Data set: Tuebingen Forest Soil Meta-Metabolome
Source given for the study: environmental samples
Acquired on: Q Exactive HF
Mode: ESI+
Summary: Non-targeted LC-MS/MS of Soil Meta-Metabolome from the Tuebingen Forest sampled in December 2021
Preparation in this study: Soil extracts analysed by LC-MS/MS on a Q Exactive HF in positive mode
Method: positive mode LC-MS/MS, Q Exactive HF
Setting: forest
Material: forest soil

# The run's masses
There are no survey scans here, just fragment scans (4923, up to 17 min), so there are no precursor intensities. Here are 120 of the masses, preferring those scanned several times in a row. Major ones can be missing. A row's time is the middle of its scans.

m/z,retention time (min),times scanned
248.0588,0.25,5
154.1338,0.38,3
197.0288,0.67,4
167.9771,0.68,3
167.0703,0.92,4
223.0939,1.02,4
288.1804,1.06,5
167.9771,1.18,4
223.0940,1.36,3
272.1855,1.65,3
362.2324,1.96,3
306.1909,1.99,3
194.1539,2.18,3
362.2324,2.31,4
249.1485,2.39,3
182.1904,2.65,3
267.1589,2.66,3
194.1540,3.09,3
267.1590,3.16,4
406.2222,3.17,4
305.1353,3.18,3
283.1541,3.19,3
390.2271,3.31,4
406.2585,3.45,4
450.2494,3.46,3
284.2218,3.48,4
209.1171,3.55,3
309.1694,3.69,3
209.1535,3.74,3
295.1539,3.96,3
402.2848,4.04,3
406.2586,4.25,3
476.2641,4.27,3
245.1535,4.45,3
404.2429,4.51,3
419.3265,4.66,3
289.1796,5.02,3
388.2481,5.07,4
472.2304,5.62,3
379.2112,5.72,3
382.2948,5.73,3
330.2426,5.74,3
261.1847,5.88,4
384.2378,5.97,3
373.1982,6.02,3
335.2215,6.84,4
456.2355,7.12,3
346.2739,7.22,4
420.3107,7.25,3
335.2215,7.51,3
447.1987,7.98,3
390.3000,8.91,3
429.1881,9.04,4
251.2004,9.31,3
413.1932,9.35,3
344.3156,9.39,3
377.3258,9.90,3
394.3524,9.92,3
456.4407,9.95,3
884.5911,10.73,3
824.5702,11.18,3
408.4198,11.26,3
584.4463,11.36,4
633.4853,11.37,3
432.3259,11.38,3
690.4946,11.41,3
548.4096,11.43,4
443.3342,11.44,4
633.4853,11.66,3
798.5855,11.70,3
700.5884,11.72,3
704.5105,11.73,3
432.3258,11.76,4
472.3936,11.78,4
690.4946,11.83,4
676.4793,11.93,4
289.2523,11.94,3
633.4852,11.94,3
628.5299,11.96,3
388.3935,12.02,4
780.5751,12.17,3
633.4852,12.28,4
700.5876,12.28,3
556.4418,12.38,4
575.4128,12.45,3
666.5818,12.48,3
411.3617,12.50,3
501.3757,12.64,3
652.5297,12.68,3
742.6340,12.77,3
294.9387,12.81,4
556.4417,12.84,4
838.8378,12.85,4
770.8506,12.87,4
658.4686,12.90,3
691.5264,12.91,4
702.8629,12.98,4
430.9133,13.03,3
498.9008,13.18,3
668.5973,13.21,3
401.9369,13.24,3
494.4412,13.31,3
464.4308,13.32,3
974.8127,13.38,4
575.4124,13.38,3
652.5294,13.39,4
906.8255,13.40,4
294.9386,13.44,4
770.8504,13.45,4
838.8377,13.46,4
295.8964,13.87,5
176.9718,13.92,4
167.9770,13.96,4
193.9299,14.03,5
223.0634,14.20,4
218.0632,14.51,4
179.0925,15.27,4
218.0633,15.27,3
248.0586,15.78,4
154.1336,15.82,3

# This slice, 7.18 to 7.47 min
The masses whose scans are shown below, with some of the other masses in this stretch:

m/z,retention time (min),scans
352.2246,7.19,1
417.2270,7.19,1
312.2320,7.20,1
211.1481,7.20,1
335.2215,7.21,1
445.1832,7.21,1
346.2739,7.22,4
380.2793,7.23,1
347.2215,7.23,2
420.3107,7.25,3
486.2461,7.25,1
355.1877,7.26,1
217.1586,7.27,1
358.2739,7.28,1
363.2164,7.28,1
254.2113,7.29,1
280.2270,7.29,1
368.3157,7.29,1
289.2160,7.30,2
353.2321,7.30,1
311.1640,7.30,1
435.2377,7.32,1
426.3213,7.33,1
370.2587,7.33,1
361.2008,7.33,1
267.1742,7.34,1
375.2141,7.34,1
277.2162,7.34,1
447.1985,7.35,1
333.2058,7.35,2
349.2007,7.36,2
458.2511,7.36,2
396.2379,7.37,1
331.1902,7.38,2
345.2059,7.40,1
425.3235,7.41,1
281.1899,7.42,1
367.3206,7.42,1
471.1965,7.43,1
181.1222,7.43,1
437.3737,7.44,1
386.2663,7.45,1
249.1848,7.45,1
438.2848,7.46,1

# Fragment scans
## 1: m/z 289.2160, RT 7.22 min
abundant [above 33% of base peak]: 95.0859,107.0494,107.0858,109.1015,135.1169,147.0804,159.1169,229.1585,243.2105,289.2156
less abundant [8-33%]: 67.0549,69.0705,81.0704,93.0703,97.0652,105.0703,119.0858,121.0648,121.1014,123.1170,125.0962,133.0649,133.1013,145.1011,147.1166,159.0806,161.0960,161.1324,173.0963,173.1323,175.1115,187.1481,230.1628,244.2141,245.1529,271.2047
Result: Composition C19H29O2+; not identified further.
Peak formulas, by exact mass: 67.0549 C5H7+ | 69.0705 C5H9+ | 81.0704 C6H9+ | 93.0703 C7H9+ (C12H20O2 lost) | 95.0859 C7H11+ (C12H18O2 lost) | 97.0652 C6H9O+ (C13H20O lost) | 105.0703 C8H9+ (C11H20O2 lost) | 107.0494 C7H7O+ (C12H22O lost) | 107.0858 C8H11+ (C11H18O2 lost) | 109.1015 C8H13+ (C11H16O2 lost) | 119.0858 C9H11+ (C10H18O2 lost) | 121.0648 C8H9O+ (C11H20O lost) | 125.0962 C8H13O+ (C11H16O lost) | 133.0649 C9H9O+ (C10H20O lost) | 159.0806 C11H11O+ (C8H18O lost) | 161.0960 C11H13O+ (C8H16O lost) | 161.1324 C12H17+ (C7H12O2 lost) | 173.0963 C12H13O+ (C7H16O lost) | 175.1115 C12H15O+ (C7H14O lost) | 187.1481 C14H19+ (C5H10O2 lost) | 229.1585 C16H21O+ (C3H8O lost) | 243.2105 C18H27+ (CH2O2 lost) | 289.2156 C19H29O2+ precursor

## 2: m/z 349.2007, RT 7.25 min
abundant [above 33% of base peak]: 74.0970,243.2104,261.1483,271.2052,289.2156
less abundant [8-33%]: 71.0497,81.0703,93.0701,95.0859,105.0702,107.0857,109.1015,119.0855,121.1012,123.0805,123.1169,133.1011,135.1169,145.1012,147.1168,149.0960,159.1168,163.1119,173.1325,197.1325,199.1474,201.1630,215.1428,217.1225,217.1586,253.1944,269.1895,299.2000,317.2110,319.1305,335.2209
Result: Likely formula C20H28O5 ([M+H]+, ion C20H29O5+).
Peak formulas, by exact mass: 71.0497 C4H7O+ | 81.0703 C6H9+ | 93.0701 C7H9+ | 95.0859 C7H11+ | 105.0702 C8H9+ | 107.0857 C8H11+ | 109.1015 C8H13+ | 119.0855 C9H11+ | 123.0805 C8H11O+ | 149.0960 C10H13O+ | 163.1119 C11H15O+ (C9H14O4 lost) | 197.1325 C15H17+ (C5H12O5 lost) | 215.1428 C15H19O+ (C5H10O4 lost) | 217.1225 C14H17O2+ (C6H12O3 lost) | 217.1586 C15H21O+ (C5H8O4 lost) | 243.2104 C18H27+ (C2H2O5 lost) | 261.1483 C16H21O3+ (C4H8O2 lost) | 269.1895 C19H25O+ (CH4O4 lost) | 271.2052 C19H27O+ (CH2O4 lost)

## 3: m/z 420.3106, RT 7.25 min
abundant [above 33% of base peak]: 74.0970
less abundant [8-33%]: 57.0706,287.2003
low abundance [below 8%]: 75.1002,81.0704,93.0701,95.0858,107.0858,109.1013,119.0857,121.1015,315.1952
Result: Composition C25H42NO4+; not identified further.
Peak formulas, by exact mass: 57.0706 C4H9+ | 81.0704 C6H9+ | 95.0858 C7H11+ | 107.0858 C8H11+ | 109.1013 C8H13+ | 287.2003 C19H27O2+ (C6H15NO2 lost)

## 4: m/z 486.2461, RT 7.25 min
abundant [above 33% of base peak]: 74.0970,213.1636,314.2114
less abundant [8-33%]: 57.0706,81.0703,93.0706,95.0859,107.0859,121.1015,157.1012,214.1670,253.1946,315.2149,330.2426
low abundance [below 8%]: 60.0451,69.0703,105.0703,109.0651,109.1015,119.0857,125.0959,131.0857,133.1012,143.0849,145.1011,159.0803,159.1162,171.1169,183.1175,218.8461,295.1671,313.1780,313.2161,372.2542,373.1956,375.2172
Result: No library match. Formula candidates: C25H37NNaO7+, score 0.19. Low-mass fragments fit 159.0803 C11H11O+, 119.0857 C9H11+, 109.1015 C8H13+, 107.0859 C8H11+, 105.0703 C8H9+, 95.0859 C7H11+, 81.0703 C6H9+, 74.0970 C4H12N+.

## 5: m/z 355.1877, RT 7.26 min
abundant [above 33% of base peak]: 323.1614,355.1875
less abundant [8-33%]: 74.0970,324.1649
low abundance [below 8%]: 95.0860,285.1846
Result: Likely formula C20H28O4 ([M+Na]+, ion C20H28NaO4+).
Structure candidates for C20H28O4 [M+Na]+, most likely first: COC12CCC3(C)C(CCC4C5(C)CCCC43OC5=O)(C1)C(=O)C2, p=0.09 | CC(C)(O)c1ccc2c(c1)C(O)CC1C(C)(C(=O)O)CCCC21C, p=0.04 | other, p=0.87
Peak formulas, by exact mass: 323.1614 C19H24NaO3+ (CH4O lost) | 355.1875 C20H28NaO4+ precursor

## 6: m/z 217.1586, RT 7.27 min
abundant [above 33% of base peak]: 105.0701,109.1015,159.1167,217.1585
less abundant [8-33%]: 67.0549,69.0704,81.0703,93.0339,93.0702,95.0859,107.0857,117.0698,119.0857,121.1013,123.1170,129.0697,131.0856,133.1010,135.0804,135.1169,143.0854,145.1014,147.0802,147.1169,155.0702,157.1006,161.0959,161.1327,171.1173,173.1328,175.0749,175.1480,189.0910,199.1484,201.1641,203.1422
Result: Composition C15H21O+; not identified further.
Peak formulas, by exact mass: 67.0549 C5H7+ (C10H14O lost) | 69.0704 C5H9+ (C10H12O lost) | 81.0703 C6H9+ (C9H12O lost) | 93.0339 C6H5O+ (C9H16 lost) | 93.0702 C7H9+ (C8H12O lost) | 95.0859 C7H11+ (C8H10O lost) | 105.0701 C8H9+ (C7H12O lost) | 107.0857 C8H11+ (C7H10O lost) | 109.1015 C8H13+ (C7H8O lost) | 117.0698 C9H9+ (C6H12O lost) | 119.0857 C9H11+ (C6H10O lost) | 129.0697 C10H9+ (C5H12O lost) | 135.0804 C9H11O+ (C6H10 lost) | 143.0854 C11H11+ (C4H10O lost) | 161.0959 C11H13O+ (C4H8 lost) | 161.1327 C12H17+ (C3H4O lost) | 175.1480 C13H19+ (C2H2O lost) | 199.1484 C15H19+ (H2O lost) | 217.1585 C15H21O+ precursor

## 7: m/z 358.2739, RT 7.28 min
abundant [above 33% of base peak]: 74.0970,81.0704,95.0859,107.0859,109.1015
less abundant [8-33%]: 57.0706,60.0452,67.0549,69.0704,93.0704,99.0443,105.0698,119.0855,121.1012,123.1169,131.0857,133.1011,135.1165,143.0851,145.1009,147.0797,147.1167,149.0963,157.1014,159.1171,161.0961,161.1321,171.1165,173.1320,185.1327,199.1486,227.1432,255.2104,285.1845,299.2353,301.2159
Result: Tentative composition C23H36NO2+.
Peak formulas, by exact mass: 57.0706 C4H9+ | 60.0452 C2H6NO+ | 67.0549 C5H7+ | 69.0704 C5H9+ | 74.0970 C4H12N+ | 81.0704 C6H9+ | 93.0704 C7H9+ | 95.0859 C7H11+ | 99.0443 C5H7O2+ | 105.0698 C8H9+ | 107.0859 C8H11+ | 109.1015 C8H13+ | 119.0855 C9H11+ | 143.0851 C11H11+ | 149.0963 C10H13O+ | 161.0961 C11H13O+ (C12H23NO lost) | 161.1321 C12H17+ (C11H19NO2 lost) | 185.1327 C14H17+ (C9H19NO2 lost) | 199.1486 C15H19+ (C8H17NO2 lost) | 227.1432 C16H19O+ (C7H17NO lost) | 255.2104 C19H27+ (C4H9NO2 lost) | 285.1845 C19H25O2+ (C4H11N lost) | 301.2159 C20H29O2+ (C3H7N lost)

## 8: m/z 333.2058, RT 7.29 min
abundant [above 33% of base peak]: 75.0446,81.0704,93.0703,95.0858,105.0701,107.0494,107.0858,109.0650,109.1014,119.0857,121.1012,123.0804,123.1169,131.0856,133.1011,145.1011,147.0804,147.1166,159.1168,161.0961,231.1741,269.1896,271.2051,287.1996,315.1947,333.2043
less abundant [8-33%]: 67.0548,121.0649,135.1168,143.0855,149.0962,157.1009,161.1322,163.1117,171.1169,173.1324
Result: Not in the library, but it fragments like 7-ethenyl-1,4a,7-trimethyl-6-oxo-2,3,4,8,8a,9,10,10a-octahydrophenanthrene-1-carboxylic acid (C=CC1(C)CC2CCC3C(C)(C(=O)O)CCCC3(C)C2=CC1=O) offset by +15.9949 = +O. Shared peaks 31, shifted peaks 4. That gives C20H28O4 ([M+H]+). The scaffold is a hypothesis.
Peak formulas, by exact mass: 67.0548 C5H7+ | 81.0704 C6H9+ | 93.0703 C7H9+ | 95.0858 C7H11+ | 105.0701 C8H9+ | 107.0494 C7H7O+ | 107.0858 C8H11+ | 109.0650 C7H9O+ | 109.1014 C8H13+ | 119.0857 C9H11+ | 121.0649 C8H9O+ | 123.0804 C8H11O+ | 143.0855 C11H11+ (C9H18O4 lost) | 149.0962 C10H13O+ (C10H16O3 lost) | 161.0961 C11H13O+ (C9H16O3 lost) | 161.1322 C12H17+ (C8H12O4 lost) | 163.1117 C11H15O+ (C9H14O3 lost) | 231.1741 C16H23O+ (C4H6O3 lost) | 269.1896 C19H25O+ (CH2O2 + H2O lost) | 271.2051 C19H27O+ (CH2O3 lost) | 333.2043 C20H29O4+ precursor

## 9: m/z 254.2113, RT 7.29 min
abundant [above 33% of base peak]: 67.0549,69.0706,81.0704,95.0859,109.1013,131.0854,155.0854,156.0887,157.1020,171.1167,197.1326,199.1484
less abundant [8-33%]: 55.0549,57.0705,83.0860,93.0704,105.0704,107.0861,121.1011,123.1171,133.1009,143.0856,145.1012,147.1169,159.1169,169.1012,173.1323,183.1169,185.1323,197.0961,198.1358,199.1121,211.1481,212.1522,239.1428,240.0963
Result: Composition C15H28NO2+; not identified further.
Peak formulas, by exact mass: 55.0549 C4H7+ (C11H21NO2 lost) | 57.0705 C4H9+ (C11H19NO2 lost) | 67.0549 C5H7+ (C10H21NO2 lost) | 69.0706 C5H9+ (C10H19NO2 lost) | 81.0704 C6H9+ (C9H19NO2 lost) | 83.0860 C6H11+ (C9H17NO2 lost) | 93.0704 C7H9+ (C8H19NO2 lost) | 95.0859 C7H11+ (C8H17NO2 lost) | 105.0704 C8H9+ | 107.0861 C8H11+ (C7H17NO2 lost) | 109.1013 C8H13+ (C7H15NO2 lost)

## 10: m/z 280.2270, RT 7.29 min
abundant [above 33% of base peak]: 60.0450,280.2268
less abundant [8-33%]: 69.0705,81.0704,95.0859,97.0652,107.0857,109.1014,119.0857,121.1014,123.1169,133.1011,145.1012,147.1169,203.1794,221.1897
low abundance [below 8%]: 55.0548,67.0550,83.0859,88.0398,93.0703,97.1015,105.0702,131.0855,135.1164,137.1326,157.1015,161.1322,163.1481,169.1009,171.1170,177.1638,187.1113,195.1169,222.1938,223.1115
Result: Composition C17H30NO2+; not identified further.
Peak formulas, by exact mass: 55.0548 C4H7+ | 60.0450 C2H6NO+ | 67.0550 C5H7+ | 69.0705 C5H9+ | 81.0704 C6H9+ (C11H21NO2 lost) | 83.0859 C6H11+ (C11H19NO2 lost) | 88.0398 C3H6NO2+ (C14H24 lost) | 93.0703 C7H9+ (C10H21NO2 lost) | 95.0859 C7H11+ (C10H19NO2 lost) | 97.0652 C6H9O+ (C11H21NO lost) | 97.1015 C7H13+ (C10H17NO2 lost) | 105.0702 C8H9+ (C9H21NO2 lost) | 107.0857 C8H11+ (C9H19NO2 lost) | 109.1014 C8H13+ (C9H17NO2 lost) | 119.0857 C9H11+ (C8H19NO2 lost) | 137.1326 C10H17+ (C7H13NO2 lost) | 161.1322 C12H17+ (C5H13NO2 lost) | 163.1481 C12H19+ (C5H11NO2 lost) | 177.1638 C13H21+ (C4H9NO2 lost) | 203.1794 C15H23+ (C2H7NO2 lost) | 221.1897 C15H25O+ (C2H5NO lost) | 280.2268 C17H30NO2+ precursor

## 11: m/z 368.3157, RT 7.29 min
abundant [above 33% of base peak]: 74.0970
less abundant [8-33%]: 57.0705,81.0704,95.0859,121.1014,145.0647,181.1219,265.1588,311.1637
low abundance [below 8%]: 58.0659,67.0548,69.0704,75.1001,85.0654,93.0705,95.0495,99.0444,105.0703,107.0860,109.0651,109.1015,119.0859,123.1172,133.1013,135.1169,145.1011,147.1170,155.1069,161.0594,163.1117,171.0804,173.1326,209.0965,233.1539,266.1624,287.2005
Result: Composition C22H42NO3+; not identified further.
Peak formulas, by exact mass: 57.0705 C4H9+ | 69.0704 C5H9+ | 81.0704 C6H9+ | 93.0705 C7H9+ | 95.0859 C7H11+ | 107.0860 C8H11+ | 109.1015 C8H13+ | 119.0859 C9H11+ | 145.0647 C10H9O+ | 155.1069 C9H15O2+ | 163.1117 C11H15O+ | 181.1219 C11H17O2+ (C11H25NO lost)

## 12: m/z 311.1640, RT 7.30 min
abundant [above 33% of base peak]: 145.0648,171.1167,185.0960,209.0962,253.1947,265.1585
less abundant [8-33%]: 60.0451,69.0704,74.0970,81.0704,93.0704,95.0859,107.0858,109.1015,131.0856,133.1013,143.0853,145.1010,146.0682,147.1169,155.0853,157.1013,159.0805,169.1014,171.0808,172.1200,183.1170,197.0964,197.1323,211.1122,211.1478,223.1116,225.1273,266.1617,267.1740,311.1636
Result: Composition C20H23O3+; not identified further.
Peak formulas, by exact mass: 69.0704 C5H9+ | 81.0704 C6H9+ | 93.0704 C7H9+ | 95.0859 C7H11+ | 107.0858 C8H11+ | 109.1015 C8H13+ | 143.0853 C11H11+ (C9H12O3 lost) | 145.0648 C10H9O+ (C10H14O2 lost) | 155.0853 C12H11+ (C8H12O3 lost) | 159.0805 C11H11O+ (C9H12O2 lost) | 169.1014 C13H13+ (C7H10O3 lost) | 171.0808 C12H11O+ (C8H12O2 lost) | 183.1170 C14H15+ (C6H8O3 lost) | 185.0960 C13H13O+ (C7H10O2 lost) | 197.0964 C14H13O+ (C6H10O2 lost) | 197.1323 C15H17+ (C5H6O3 lost) | 209.0962 C15H13O+ (C5H10O2 lost) | 211.1122 C15H15O+ (C5H8O2 lost) | 211.1478 C16H19+ (C4H4O3 lost) | 223.1116 C16H15O+ (C4H8O2 lost) | 225.1273 C16H17O+ (C4H6O2 lost) | 265.1585 C19H21O+ (CH2O2 lost) | 267.1740 C19H23O+ (CO2 lost) | 311.1636 C20H23O3+ precursor

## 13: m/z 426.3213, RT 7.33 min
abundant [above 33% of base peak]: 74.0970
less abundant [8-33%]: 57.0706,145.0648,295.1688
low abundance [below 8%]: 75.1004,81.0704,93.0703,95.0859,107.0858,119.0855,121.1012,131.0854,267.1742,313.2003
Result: Composition C24H44NO5+; not identified further.
Peak formulas, by exact mass: 57.0706 C4H9+ | 81.0704 C6H9+ | 95.0859 C7H11+ | 107.0858 C8H11+ | 145.0648 C10H9O+

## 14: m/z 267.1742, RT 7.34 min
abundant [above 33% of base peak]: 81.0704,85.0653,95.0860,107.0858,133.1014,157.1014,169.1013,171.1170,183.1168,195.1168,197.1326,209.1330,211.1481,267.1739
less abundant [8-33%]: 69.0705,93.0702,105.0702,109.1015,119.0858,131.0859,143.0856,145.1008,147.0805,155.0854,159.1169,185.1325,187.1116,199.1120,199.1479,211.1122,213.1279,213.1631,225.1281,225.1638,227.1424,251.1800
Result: Composition C19H23O+; not identified further.
Peak formulas, by exact mass: 69.0705 C5H9+ (C14H14O lost) | 81.0704 C6H9+ (C13H14O lost) | 85.0653 C5H9O+ (C14H14 lost) | 93.0702 C7H9+ (C12H14O lost) | 95.0860 C7H11+ (C12H12O lost) | 105.0702 C8H9+ (C11H14O lost) | 107.0858 C8H11+ (C11H12O lost) | 109.1015 C8H13+ (C11H10O lost) | 119.0858 C9H11+ (C10H12O lost) | 143.0856 C11H11+ (C8H12O lost) | 155.0854 C12H11+ (C7H12O lost) | 169.1013 C13H13+ (C6H10O lost) | 183.1168 C14H15+ (C5H8O lost) | 185.1325 C14H17+ (C5H6O lost) | 187.1116 C13H15O+ (C6H8 lost) | 195.1168 C15H15+ (C4H8O lost) | 197.1326 C15H17+ (C4H6O lost) | 199.1120 C14H15O+ (C5H8 lost) | 199.1479 C15H19+ (C4H4O lost) | 209.1330 C16H17+ (C3H6O lost) | 211.1122 C15H15O+ (C4H8 lost) | 211.1481 C16H19+ (C3H4O lost) | 213.1279 C15H17O+ (C4H6 lost) | 225.1281 C16H17O+ (C3H6 lost) | 225.1638 C17H21+ (C2H2O lost) | 227.1424 C16H19O+ (C3H4 lost) | 267.1739 C19H23O+ precursor

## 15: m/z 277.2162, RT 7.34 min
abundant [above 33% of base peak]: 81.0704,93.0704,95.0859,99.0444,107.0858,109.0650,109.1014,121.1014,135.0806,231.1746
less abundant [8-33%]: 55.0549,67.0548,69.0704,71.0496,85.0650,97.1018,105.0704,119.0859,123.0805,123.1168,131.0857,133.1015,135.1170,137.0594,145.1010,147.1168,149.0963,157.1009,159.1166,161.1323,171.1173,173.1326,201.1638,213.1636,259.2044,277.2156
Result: Composition C18H29O2+; not identified further. Class: Fatty Acyls.
Peak formulas, by exact mass: 55.0549 C4H7+ | 67.0548 C5H7+ | 69.0704 C5H9+ | 71.0496 C4H7O+ | 81.0704 C6H9+ (C12H20O2 lost) | 85.0650 C5H9O+ (C13H20O lost) | 93.0704 C7H9+ (C11H20O2 lost) | 95.0859 C7H11+ (C11H18O2 lost) | 97.1018 C7H13+ (C11H16O2 lost) | 99.0444 C5H7O2+ (C13H22 lost) | 105.0704 C8H9+ (C10H20O2 lost) | 107.0858 C8H11+ (C10H18O2 lost) | 109.0650 C7H9O+ (C11H20O lost) | 109.1014 C8H13+ (C10H16O2 lost) | 119.0859 C9H11+ (C9H18O2 lost) | 123.0805 C8H11O+ (C10H18O lost) | 135.0806 C9H11O+ (C9H18O lost) | 137.0594 C8H9O2+ (C10H20 lost) | 149.0963 C10H13O+ (C8H16O lost) | 161.1323 C12H17+ (C6H12O2 lost) | 201.1638 C15H21+ (C3H8O2 lost) | 213.1636 C16H21+ | 231.1746 C16H23O+ (C2H6O lost) | 277.2156 C18H29O2+ precursor

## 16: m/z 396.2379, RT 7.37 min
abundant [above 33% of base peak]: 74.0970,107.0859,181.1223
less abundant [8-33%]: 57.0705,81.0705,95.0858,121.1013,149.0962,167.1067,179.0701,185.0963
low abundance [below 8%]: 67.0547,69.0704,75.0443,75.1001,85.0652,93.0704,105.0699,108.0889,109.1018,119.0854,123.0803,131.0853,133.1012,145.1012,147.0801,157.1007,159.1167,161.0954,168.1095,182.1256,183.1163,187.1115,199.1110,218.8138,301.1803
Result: Composition C21H34NO6+; not identified further.
Peak formulas, by exact mass: 57.0705 C4H9+ | 81.0705 C6H9+ | 93.0704 C7H9+ | 95.0858 C7H11+ | 105.0699 C8H9+ | 107.0859 C8H11+ | 109.1018 C8H13+ | 119.0854 C9H11+ | 149.0962 C10H13O+ | 167.1067 C10H15O2+ | 179.0701 C10H11O3+ | 181.1223 C11H17O2+ | 185.0963 C13H13O+ | 187.1115 C13H15O+ | 301.1803 C19H25O3+

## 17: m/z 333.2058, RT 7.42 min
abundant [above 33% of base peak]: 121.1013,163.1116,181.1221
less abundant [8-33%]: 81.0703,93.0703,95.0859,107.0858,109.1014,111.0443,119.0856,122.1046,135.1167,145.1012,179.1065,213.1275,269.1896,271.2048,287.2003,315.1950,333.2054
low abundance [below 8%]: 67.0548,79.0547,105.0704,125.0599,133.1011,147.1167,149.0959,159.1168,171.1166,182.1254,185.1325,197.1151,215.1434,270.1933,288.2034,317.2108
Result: Likely formula C20H28O4 ([M+H]+, ion C20H29O4+).
Structure candidates for C20H28O4 [M+H]+, most likely first: pinusolidic acid, C=C1CCC2C(C)(C(=O)O)CCCC2(C)C1CCC1=CCOC1=O, p=0.06 | Premarrubiin, CC1CC2OC(=O)C3(C)CCCC(C)(C23)C12CCC1(C=COC1)O2, p=0.05 | CC1CCC2C3(C)CCCC2(OC3=O)C1(C)CCC1=CC(=O)OC1, p=0.04 | other, p=0.85
Peak formulas, by exact mass: 67.0548 C5H7+ | 79.0547 C6H7+ | 81.0703 C6H9+ | 93.0703 C7H9+ | 95.0859 C7H11+ | 105.0704 C8H9+ | 107.0858 C8H11+ | 109.1014 C8H13+ | 111.0443 C6H7O2+ | 119.0856 C9H11+ | 125.0599 C7H9O2+ | 149.0959 C10H13O+ (C10H16O3 lost) | 163.1116 C11H15O+ (C9H14O3 lost) | 179.1065 C11H15O2+ (C9H14O2 lost) | 181.1221 C11H17O2+ (C9H12O2 lost) | 185.1325 C14H17+ (C6H12O4 lost) | 213.1275 C15H17O+ (C5H12O3 lost) | 215.1434 C15H19O+ (C5H10O3 lost) | 269.1896 C19H25O+ (CH2O2 + H2O lost) | 287.2003 C19H27O2+ (CH2O2 lost) | 315.1950 C20H27O3+ (H2O lost) | 333.2054 C20H29O4+ precursor

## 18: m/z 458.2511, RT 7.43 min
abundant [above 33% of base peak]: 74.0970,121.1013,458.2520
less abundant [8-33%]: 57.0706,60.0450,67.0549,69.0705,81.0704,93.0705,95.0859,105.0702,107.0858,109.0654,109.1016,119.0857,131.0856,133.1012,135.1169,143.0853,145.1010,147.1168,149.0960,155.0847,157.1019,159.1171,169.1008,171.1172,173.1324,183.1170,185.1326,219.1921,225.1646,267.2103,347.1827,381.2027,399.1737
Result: Tentative composition C24H37NNaO6+. This ion alone may not settle the call.
Peak formulas, by exact mass: 57.0706 C4H9+ | 60.0450 C2H6NO+ | 67.0549 C5H7+ | 69.0705 C5H9+ | 74.0970 C4H12N+ | 81.0704 C6H9+ | 93.0705 C7H9+ | 95.0859 C7H11+ | 105.0702 C8H9+ | 107.0858 C8H11+ | 109.0654 C7H9O+ | 109.1016 C8H13+ | 119.0857 C9H11+ | 143.0853 C11H11+ | 149.0960 C10H13O+ | 169.1008 C13H13+ | 183.1170 C14H15+ | 185.1326 C14H17+ | 225.1646 C17H21+ | 267.2103 C20H27+ (C4H10NNaO6 lost) | 347.1827 C18H28NaO5+ (C6H9NO lost) | 458.2520 C24H37NNaO6+ precursor

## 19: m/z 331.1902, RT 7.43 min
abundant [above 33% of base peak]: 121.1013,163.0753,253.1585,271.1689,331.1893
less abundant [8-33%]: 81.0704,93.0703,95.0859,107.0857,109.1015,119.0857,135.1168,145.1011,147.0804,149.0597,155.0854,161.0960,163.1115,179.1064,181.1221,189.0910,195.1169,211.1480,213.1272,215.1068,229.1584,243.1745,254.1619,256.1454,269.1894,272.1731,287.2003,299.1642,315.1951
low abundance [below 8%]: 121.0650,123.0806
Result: Likely formula C20H26O4 ([M+H]+, ion C20H27O4+).
Structure candidates for C20H26O4 [M+H]+, most likely first: COC(=O)C1(C)CCCC2(C)C(=O)C=CC3CC(=CC3=O)CCC21 (in silico), p=0.08 | COC(=O)C1(C)CCCC2(C)C3Cc4occc4C(=O)C3CCC12, p=0.04 | other, p=0.88
Peak formulas, by exact mass: 81.0704 C6H9+ | 93.0703 C7H9+ | 95.0859 C7H11+ | 107.0857 C8H11+ | 109.1015 C8H13+ | 119.0857 C9H11+ | 121.0650 C8H9O+ | 123.0806 C8H11O+ | 149.0597 C9H9O2+ (C11H18O2 lost) | 155.0854 C12H11+ (C8H16O4 lost) | 161.0960 C11H13O+ (C9H14O3 lost) | 163.0753 C10H11O2+ (C10H16O2 lost) | 163.1115 C11H15O+ (C9H12O3 lost) | 179.1064 C11H15O2+ (C9H12O2 lost) | 181.1221 C11H17O2+ (C9H10O2 lost) | 189.0910 C12H13O2+ (C8H14O2 lost) | 195.1169 C15H15+ (C5H12O4 lost) | 211.1480 C16H19+ (C4H8O4 lost) | 213.1272 C15H17O+ (C5H10O3 lost) | 215.1068 C14H15O2+ (C6H12O2 lost) | 229.1584 C16H21O+ (C4H6O3 lost) | 243.1745 C17H23O+ (C3H4O3 lost) | 253.1585 C18H21O+ (C2H6O3 lost) | 256.1454 C17H20O2+• | 271.1689 C18H23O2+ (C2H4O2 lost) | 287.2003 C19H27O2+ (CO2 lost) | 299.1642 C19H23O3+ (CH4O lost) | 331.1893 C20H27O4+ precursor

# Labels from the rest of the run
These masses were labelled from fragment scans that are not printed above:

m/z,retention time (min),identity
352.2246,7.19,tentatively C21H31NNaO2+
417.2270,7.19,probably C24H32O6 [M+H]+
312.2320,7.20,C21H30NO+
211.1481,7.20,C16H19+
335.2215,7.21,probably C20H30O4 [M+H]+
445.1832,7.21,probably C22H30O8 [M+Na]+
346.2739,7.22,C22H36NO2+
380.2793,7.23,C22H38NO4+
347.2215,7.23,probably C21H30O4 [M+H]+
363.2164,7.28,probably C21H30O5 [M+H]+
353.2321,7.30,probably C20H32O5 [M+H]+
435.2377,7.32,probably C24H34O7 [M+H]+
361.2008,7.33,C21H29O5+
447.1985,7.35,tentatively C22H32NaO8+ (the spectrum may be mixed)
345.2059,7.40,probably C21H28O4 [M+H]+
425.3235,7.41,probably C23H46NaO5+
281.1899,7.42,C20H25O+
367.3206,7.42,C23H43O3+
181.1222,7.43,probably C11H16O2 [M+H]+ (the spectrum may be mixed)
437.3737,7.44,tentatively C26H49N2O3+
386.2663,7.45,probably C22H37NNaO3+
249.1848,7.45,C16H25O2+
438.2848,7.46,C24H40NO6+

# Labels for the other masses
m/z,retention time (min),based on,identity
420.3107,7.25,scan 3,C25H42NO4+
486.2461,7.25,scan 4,unlabelled
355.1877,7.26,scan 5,probably C20H28O4 [M+Na]+
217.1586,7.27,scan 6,C15H21O+
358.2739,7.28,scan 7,tentatively C23H36NO2+
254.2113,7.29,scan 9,C15H28NO2+
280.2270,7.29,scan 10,C17H30NO2+
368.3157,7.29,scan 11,C22H42NO3+
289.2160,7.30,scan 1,C19H29O2+
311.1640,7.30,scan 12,C20H23O3+
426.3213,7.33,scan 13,C24H44NO5+
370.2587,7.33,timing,probably [M+NH4]+ of the molecule that gives 353.2321 (C20H32O5)
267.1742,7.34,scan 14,C19H23O+
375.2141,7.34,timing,probably [M+Na]+ of the molecule that gives 353.2321 (C20H32O5)
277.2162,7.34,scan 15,C18H29O2+
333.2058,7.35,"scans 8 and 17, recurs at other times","probably C20H28O4 [M+H]+ (perhaps background, or a peak's tail)"
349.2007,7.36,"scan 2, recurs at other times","probably C20H28O5 [M+H]+ (perhaps background, or a peak's tail)"
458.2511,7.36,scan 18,tentatively C24H37NNaO6+
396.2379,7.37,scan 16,C21H34NO6+
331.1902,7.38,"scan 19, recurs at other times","probably C20H26O4 [M+H]+ (perhaps background, or a peak's tail)"
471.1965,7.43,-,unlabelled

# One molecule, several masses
- At 7.30 min, 3 masses probably come from one molecule, C20H32O5: 353.2321 [M+H]+, 375.2141 [M+Na]+ and 370.2587 [M+NH4]+.